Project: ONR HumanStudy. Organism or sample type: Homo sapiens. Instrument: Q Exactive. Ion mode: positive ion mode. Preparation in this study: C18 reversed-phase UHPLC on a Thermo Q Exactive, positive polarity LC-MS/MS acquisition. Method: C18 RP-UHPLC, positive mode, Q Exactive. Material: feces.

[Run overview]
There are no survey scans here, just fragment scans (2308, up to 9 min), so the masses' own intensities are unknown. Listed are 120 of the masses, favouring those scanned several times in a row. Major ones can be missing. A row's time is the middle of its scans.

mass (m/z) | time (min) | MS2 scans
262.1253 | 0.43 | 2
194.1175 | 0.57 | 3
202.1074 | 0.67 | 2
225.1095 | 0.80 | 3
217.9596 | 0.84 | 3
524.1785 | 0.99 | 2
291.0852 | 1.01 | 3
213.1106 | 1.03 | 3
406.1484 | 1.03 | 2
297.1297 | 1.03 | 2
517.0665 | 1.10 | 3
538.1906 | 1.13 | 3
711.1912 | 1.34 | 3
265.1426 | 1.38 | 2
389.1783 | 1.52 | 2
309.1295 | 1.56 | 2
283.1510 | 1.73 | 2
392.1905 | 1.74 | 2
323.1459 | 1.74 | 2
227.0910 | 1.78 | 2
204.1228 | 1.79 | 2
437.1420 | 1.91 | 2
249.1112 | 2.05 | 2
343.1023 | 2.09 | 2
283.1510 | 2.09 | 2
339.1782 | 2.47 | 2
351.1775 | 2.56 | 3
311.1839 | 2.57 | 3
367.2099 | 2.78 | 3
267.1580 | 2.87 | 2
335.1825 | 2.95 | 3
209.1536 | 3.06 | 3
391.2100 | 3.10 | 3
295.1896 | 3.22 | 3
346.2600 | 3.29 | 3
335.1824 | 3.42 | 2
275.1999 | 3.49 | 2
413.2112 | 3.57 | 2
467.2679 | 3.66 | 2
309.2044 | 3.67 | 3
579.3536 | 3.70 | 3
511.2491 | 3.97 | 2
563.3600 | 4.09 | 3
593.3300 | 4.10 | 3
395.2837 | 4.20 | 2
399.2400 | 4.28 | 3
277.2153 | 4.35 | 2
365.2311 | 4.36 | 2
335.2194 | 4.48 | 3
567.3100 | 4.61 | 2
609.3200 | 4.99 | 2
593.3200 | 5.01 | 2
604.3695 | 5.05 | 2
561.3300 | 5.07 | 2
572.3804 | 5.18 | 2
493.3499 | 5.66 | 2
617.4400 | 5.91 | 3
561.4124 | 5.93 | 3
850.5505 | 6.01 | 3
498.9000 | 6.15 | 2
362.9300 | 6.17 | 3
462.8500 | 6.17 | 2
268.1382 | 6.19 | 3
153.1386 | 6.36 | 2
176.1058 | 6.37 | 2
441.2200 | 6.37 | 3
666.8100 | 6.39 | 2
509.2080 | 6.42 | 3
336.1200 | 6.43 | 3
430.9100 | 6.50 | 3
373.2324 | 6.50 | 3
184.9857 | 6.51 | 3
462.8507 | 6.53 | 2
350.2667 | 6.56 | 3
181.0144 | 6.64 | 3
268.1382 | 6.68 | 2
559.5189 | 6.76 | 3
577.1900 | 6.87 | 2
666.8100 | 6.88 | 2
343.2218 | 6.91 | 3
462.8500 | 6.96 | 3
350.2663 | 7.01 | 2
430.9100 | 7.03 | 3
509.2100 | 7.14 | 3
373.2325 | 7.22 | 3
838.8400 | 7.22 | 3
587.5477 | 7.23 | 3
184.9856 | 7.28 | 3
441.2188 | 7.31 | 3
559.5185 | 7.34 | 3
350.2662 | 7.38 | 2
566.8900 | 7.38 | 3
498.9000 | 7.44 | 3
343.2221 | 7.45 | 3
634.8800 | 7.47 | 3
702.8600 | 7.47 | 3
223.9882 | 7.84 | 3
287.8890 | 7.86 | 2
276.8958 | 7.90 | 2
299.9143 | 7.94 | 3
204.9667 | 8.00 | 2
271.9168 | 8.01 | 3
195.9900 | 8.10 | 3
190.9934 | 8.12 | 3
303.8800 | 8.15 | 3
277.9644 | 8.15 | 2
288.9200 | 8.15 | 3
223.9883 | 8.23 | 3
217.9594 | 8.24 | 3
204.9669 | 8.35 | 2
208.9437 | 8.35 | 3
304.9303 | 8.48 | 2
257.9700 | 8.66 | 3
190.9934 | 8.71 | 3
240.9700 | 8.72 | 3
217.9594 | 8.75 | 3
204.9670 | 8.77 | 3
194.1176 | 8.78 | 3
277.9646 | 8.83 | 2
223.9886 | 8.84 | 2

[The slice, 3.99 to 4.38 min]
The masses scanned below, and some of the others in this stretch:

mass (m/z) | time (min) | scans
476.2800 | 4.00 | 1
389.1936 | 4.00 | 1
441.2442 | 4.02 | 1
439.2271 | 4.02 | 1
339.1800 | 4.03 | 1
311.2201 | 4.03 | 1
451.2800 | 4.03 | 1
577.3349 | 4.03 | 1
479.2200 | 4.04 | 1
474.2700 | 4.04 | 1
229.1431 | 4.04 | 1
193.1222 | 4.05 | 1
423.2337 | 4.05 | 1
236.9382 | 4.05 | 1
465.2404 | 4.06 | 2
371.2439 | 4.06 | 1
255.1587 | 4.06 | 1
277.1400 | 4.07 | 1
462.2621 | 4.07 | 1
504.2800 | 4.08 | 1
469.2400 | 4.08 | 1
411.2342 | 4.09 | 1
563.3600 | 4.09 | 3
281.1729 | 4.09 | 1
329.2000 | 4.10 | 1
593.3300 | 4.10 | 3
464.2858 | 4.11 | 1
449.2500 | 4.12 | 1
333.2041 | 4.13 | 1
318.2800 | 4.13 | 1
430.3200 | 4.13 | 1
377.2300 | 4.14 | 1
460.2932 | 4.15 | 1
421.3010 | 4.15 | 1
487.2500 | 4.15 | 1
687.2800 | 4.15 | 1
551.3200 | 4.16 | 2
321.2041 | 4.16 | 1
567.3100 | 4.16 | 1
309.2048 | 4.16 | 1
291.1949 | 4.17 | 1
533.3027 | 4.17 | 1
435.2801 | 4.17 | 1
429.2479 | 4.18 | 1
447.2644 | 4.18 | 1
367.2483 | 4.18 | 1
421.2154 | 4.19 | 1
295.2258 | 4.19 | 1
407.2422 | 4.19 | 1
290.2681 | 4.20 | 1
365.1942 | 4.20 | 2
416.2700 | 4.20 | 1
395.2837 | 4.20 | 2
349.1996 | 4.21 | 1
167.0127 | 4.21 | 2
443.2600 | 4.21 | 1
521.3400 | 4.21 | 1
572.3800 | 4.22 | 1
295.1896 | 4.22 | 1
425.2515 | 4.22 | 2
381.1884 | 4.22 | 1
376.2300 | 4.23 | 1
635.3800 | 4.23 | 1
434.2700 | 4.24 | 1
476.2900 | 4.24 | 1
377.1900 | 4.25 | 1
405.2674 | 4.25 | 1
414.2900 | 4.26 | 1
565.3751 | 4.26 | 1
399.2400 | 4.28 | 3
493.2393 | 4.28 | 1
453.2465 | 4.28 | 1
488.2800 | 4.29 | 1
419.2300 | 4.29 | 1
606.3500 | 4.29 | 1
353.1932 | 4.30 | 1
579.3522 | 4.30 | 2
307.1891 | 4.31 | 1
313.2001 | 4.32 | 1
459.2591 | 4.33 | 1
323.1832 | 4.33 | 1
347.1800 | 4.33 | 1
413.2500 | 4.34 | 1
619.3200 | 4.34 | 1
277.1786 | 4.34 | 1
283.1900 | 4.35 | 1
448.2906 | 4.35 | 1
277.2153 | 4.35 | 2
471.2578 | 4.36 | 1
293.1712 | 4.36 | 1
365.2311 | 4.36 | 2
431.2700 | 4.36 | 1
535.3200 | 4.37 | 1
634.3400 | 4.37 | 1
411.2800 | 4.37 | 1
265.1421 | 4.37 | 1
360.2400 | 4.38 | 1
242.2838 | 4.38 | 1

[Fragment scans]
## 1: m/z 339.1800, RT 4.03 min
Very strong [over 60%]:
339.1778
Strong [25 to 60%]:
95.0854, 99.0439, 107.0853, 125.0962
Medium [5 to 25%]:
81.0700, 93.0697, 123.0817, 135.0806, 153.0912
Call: Best ion formula, uncertain: C18H27O6+. This scan alone may not settle the call.

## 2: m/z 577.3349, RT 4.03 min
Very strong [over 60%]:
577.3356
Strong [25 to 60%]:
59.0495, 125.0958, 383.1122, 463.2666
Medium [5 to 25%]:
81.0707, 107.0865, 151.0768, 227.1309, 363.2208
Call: Small ions: 107.0865 C8H11+, 81.0707 C6H9+, 59.0495 C3H7O+.

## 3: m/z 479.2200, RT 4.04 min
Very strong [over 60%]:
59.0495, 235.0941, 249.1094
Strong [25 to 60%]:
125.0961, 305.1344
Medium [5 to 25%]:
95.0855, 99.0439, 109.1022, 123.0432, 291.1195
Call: Small ions: 109.1022 C8H13+, 95.0855 C7H11+, 59.0495 C3H7O+.

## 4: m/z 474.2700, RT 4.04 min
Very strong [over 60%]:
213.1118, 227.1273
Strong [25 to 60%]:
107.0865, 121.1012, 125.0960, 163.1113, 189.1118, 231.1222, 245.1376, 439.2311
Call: Precursor loses H2O + NH3 to 439.2311. Best ion formula, uncertain: C23H40NO9+. This ion alone may not settle the call.

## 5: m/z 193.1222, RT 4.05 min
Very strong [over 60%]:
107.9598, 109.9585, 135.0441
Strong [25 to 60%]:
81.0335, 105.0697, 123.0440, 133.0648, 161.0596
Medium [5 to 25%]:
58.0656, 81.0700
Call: Fragments: 135.0441 C8H7O2+, 123.0440 C7H7O2+. The ion is C12H17O2+.

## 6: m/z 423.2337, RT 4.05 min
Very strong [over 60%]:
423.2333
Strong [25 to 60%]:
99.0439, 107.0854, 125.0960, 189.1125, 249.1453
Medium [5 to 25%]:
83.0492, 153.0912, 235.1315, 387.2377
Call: Small ions: 107.0854 C8H11+.

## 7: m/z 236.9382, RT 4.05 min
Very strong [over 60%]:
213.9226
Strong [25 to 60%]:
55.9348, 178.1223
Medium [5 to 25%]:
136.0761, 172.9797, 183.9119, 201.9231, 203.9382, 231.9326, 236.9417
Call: Reads as inorganic or metal-containing ion.

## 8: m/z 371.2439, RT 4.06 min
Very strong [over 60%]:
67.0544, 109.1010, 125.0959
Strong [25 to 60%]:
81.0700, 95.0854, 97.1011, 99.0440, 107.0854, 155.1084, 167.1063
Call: Best ion formula, uncertain: C20H35O6+. This ion alone may not settle the call.

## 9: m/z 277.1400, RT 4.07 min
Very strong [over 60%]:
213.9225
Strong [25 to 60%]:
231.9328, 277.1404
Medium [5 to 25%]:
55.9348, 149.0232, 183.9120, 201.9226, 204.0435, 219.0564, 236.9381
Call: Best ion formula, uncertain: C14H22NaO4+. This spectrum alone may not be enough to confirm it. Some main peaks are unassigned, so the spectrum may be mixed.

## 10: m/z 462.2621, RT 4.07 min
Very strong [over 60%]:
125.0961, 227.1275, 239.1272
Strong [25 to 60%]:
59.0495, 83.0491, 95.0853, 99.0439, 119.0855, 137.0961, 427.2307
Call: Small ions: 119.0855 C9H11+, 95.0853 C7H11+, 59.0495 C3H7O+.

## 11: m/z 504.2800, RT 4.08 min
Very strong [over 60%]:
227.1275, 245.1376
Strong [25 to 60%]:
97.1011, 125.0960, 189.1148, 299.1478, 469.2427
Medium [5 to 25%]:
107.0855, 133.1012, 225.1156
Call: Precursor loses H2O + NH3 to 469.2427. Best ion formula, uncertain: C24H42NO10+. This ion alone may not settle the call.

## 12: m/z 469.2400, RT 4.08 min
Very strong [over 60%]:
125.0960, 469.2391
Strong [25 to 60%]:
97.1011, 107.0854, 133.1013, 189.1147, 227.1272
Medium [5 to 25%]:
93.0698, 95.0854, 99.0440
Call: Best ion formula, uncertain: C22H38NaO9+.

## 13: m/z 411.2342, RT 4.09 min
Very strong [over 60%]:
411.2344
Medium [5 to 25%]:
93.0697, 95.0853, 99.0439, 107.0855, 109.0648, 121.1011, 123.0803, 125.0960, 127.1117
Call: Best ion formula, uncertain: C22H35O7+. This scan alone may not settle the call.

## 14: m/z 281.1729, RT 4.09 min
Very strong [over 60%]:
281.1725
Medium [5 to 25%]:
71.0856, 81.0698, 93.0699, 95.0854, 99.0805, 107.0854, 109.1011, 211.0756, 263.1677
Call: Fragment formulas: 99.0805 C6H11O+, 95.0854 C7H11+, 93.0699 C7H9+, 71.0856 C5H11+. Best ion formula, uncertain: C16H25O4+.

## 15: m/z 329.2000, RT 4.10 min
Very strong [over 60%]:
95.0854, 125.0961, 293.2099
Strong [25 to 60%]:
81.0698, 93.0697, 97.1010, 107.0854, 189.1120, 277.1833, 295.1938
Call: Small ions: 107.0854 C8H11+, 97.1010 C7H13+, 95.0854 C7H11+, 93.0697 C7H9+, 81.0698 C6H9+.

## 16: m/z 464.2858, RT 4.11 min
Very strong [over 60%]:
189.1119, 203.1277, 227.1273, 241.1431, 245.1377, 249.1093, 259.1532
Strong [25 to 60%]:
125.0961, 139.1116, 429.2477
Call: Precursor loses H2O + NH3 to 429.2477. Best ion formula, uncertain: C22H42NO9+.

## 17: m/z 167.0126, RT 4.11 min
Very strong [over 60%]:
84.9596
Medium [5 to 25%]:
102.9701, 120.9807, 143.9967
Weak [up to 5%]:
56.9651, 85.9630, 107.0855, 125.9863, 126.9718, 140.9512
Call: Reads as calcium adduct ion (CaC5H7N2O2+).

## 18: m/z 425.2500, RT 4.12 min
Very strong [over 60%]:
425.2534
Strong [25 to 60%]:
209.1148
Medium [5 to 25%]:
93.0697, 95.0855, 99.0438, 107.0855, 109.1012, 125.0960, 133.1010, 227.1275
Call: Fragment formulas: 209.1148 C10H18NaO3+, 109.1012 C8H13+, 107.0855 C8H11+, 99.0438 C5H7O2+. C21H38NaO7+; most likely C21H38O7 as [M+Na]+. No structure assigned.

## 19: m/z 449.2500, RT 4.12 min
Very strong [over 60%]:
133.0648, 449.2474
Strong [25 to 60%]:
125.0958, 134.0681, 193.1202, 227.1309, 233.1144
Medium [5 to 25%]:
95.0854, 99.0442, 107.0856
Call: Best ion formula, uncertain: C23H38NaO7+. This scan alone may not settle the call.

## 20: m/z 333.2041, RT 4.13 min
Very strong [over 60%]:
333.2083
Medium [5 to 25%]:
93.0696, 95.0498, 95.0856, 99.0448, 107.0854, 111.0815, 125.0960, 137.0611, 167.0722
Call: Best ion formula, uncertain: C20H29O4+. This scan alone may not settle the call.

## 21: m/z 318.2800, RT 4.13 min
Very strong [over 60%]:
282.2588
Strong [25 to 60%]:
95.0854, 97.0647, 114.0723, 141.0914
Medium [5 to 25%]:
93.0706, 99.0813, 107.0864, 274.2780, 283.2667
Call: Precursor loses 2 H2O to 282.2588. Small ions: 107.0864 C8H11+, 99.0813 C6H11O+, 95.0854 C7H11+, 93.0706 C7H9+.

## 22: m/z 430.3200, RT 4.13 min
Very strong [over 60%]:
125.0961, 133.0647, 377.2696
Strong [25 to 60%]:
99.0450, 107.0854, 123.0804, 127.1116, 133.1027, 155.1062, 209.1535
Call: Small ions: 107.0854 C8H11+, 99.0450 C5H7O2+.

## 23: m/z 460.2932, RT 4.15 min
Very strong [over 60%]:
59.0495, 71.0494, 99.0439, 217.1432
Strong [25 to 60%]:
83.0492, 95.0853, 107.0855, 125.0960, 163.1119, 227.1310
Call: Best ion formula, uncertain: C23H42NO8+. This scan alone may not settle the call.

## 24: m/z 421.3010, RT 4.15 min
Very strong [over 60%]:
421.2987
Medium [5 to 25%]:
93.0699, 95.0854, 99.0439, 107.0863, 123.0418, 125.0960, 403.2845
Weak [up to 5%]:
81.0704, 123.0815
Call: Small ions: 107.0863 C8H11+, 95.0854 C7H11+, 93.0699 C7H9+, 81.0704 C6H9+.

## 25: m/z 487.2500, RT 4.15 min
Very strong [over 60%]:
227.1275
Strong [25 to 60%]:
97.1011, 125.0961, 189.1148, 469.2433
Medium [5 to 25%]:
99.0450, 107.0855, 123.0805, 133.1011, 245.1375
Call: Best ion formula, uncertain: C24H39O10+.

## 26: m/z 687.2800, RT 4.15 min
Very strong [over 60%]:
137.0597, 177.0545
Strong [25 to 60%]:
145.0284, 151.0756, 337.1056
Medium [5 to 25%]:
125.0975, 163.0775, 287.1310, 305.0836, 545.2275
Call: Unknown.

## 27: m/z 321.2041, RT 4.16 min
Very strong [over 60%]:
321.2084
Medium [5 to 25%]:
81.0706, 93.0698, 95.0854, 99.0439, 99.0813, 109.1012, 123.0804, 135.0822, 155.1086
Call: Small ions: 109.1012 C8H13+, 99.0813 C6H11O+, 95.0854 C7H11+, 93.0698 C7H9+, 81.0706 C6H9+. Candidate ion formulas, none certain: C19H29O4+, score 0.16.

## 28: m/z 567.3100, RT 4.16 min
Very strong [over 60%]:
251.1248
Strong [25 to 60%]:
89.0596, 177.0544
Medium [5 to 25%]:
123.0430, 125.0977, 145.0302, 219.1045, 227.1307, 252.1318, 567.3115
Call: Small ions: 89.0596 C4H9O2+.

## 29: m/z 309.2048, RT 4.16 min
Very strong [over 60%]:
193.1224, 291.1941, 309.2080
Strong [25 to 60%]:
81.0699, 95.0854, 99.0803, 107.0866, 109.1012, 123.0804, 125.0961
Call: Precursor loses H2O to 291.1941. A weak lead: FA 18:4;O2, C18H28O4, [M+H]+.

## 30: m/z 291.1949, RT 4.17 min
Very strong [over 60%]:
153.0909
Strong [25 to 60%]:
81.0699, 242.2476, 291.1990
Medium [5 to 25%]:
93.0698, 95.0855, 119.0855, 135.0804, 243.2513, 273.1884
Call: Comes out with scan 29, and together they fit one molecule, C18H28O4, as [M+H]+ there and [M+H-H2O]+ here. The ion is then C18H27O3+.

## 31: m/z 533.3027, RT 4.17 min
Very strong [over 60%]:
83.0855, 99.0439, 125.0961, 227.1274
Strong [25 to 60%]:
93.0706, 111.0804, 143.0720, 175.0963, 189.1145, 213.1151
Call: Small ions: 93.0706 C7H9+, 83.0855 C6H11+.

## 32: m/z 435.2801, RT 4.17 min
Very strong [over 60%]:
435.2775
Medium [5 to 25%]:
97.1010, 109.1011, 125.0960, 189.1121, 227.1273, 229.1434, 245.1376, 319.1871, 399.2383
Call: Small ions: 109.1011 C8H13+, 97.1010 C7H13+. Candidate ion formulas, none certain: C19H39N4O7+, score 0.29.

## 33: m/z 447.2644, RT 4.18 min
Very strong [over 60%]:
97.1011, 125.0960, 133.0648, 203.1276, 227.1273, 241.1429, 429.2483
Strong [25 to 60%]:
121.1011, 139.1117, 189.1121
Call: Small ions: 121.1011 C9H13+, 97.1011 C7H13+.

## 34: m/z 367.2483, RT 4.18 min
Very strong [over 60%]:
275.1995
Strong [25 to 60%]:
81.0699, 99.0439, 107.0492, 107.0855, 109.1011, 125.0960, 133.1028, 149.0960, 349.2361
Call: Precursor loses H2O to 349.2361. Fragments: 275.1995 C18H27O2+, 107.0855 C8H11+, 81.0699 C6H9+. A weak lead: MG 18:4;O, C21H34O5, [M+H]+.

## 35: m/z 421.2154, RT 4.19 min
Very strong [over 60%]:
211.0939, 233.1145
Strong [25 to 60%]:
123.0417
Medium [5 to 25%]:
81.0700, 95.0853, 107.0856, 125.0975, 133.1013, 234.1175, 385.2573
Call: Small ions: 133.1013 C10H13+, 107.0856 C8H11+, 95.0853 C7H11+, 81.0700 C6H9+.

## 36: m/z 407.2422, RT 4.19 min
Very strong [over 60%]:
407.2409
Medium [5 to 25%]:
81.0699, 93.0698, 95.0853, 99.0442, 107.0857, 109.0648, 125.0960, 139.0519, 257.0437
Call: Best ion formula, uncertain: C23H35O6+. This ion alone may not settle the call.

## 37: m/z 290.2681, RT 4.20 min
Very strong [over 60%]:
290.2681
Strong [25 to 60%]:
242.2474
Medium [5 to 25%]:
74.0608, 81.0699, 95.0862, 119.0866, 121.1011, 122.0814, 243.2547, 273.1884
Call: Best ion formula, uncertain: C16H36NO3+. This scan alone may not settle the call.

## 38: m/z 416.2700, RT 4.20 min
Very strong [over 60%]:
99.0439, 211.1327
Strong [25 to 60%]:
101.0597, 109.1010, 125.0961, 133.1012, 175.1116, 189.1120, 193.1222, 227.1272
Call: Small ions: 133.1012 C10H13+, 109.1010 C8H13+.

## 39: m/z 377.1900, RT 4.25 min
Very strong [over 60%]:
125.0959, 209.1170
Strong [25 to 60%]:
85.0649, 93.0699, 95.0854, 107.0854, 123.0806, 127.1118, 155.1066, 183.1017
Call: Small ions: 107.0854 C8H11+, 95.0854 C7H11+, 93.0699 C7H9+.

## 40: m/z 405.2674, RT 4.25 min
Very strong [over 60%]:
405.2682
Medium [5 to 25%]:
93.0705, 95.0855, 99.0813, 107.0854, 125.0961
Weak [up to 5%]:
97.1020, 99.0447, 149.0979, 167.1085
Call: Small ions: 107.0854 C8H11+, 99.0813 C6H11O+, 99.0447 C5H7O2+, 95.0855 C7H11+, 93.0705 C7H9+.

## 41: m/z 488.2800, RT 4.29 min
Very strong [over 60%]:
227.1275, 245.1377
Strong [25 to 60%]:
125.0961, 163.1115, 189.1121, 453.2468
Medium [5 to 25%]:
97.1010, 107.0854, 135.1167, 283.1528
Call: Small ions: 135.1167 C10H15+, 107.0854 C8H11+, 97.1010 C7H13+.

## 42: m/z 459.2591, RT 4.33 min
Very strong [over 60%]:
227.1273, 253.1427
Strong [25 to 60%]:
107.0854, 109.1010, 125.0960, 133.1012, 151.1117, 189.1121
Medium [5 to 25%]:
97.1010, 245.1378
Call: Fragments: 253.1427 C14H21O4+, 227.1273 C12H19O4+, 133.1012 C10H13+. The ion is C23H39O9+.

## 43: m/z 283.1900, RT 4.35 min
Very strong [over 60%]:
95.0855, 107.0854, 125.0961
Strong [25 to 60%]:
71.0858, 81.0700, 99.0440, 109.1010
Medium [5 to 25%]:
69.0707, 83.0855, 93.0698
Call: Assigned product ions: 107.0854 C8H11+, 95.0855 C7H11+, 81.0700 C6H9+, 71.0858 C5H11+. The ion is C16H27O4+.

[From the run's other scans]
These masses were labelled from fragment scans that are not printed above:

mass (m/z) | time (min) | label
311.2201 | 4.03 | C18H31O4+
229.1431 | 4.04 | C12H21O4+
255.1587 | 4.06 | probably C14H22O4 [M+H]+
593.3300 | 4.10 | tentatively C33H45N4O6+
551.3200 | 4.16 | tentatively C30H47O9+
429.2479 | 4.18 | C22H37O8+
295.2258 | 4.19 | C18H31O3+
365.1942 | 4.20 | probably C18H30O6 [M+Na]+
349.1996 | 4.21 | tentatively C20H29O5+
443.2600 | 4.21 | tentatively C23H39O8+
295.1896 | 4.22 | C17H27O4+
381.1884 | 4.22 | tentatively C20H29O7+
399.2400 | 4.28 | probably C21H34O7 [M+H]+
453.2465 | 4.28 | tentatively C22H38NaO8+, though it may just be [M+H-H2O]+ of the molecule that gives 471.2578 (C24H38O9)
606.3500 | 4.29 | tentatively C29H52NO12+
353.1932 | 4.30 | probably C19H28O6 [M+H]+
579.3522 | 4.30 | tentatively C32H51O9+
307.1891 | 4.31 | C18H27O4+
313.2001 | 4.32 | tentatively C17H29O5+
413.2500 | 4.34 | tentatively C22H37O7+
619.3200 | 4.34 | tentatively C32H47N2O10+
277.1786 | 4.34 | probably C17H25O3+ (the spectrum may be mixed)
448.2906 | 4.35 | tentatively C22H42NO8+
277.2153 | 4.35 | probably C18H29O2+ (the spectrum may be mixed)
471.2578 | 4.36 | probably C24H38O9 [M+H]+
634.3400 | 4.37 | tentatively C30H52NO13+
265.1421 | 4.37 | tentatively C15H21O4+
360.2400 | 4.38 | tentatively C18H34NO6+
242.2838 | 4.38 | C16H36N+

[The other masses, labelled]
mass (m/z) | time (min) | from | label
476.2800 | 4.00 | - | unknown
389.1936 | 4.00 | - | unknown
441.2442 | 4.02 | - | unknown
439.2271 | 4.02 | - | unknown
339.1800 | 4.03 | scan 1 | tentatively C18H27O6+
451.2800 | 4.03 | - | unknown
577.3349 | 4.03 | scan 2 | unknown
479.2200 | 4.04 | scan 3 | unknown
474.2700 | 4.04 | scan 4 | tentatively C23H40NO9+
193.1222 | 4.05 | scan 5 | C12H17O2+
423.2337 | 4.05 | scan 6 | unknown
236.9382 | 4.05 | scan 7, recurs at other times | probably an inorganic or metal-containing ion (perhaps background, or a peak's tail)
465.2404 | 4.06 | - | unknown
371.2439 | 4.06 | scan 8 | tentatively C20H35O6+
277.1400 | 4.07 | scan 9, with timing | probably [M+Na]+ of the molecule that gives 255.1587 (C14H22O4)
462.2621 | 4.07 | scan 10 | unknown
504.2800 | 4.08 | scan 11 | tentatively C24H42NO10+
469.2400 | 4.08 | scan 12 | tentatively C22H38NaO9+
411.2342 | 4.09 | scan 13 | tentatively C22H35O7+
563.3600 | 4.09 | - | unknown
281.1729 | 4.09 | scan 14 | tentatively C16H25O4+
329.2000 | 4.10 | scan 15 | unknown
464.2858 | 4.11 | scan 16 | tentatively C22H42NO9+
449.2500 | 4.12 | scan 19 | tentatively C23H38NaO7+
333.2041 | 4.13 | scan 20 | tentatively C20H29O4+
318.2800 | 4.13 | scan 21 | unknown
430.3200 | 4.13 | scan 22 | unknown
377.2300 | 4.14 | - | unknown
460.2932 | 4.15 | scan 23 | tentatively C23H42NO8+
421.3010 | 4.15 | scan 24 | unknown
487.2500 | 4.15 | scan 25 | tentatively C24H39O10+
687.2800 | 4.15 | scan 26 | unknown
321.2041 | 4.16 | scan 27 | unknown
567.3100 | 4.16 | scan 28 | unknown
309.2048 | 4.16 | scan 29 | tentatively FA 18:4;O2, C18H28O4 [M+H]+
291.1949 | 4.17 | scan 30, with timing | probably [M+H-H2O]+ of the molecule that gives 309.2048 (tentatively FA 18:4;O2)
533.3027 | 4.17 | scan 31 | unknown
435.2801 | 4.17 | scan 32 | unknown
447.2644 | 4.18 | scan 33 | unknown
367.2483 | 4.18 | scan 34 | tentatively MG 18:4;O, C21H34O5 [M+H]+
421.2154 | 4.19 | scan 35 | unknown
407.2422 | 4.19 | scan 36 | tentatively C23H35O6+
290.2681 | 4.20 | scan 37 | tentatively C16H36NO3+
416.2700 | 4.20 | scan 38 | unknown
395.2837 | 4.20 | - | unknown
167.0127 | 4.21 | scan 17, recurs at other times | probably a calcium adduct ion (perhaps background, or a peak's tail)
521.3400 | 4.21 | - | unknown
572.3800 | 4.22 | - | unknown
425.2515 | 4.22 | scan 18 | probably C21H38O7 [M+Na]+
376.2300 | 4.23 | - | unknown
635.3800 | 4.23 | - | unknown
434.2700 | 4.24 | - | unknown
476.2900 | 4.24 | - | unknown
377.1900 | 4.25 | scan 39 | unknown
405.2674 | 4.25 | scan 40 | unknown
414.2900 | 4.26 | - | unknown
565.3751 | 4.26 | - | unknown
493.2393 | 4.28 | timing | probably [M+Na]+ of the molecule that gives 471.2578 (C24H38O9)
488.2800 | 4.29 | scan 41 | unknown
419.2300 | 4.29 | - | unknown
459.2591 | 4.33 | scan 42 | C23H39O9+
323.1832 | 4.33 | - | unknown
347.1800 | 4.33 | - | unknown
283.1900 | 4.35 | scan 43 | C16H27O4+
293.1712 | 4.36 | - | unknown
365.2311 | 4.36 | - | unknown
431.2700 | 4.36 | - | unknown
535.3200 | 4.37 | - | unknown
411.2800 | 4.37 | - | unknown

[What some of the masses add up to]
- At 4.06 min, 2 masses probably come from one molecule, C14H22O4: 255.1587 [M+H]+ and 277.1400 [M+Na]+.
- At 4.16 min, 2 masses probably come from one molecule, tentatively FA 18:4;O2 (C18H28O4): 309.2048 [M+H]+ and 291.1949 [M+H-H2O]+.
- At 4.36 min, 2 masses probably come from one molecule, C24H38O9: 471.2578 [M+H]+ and 493.2393 [M+Na]+.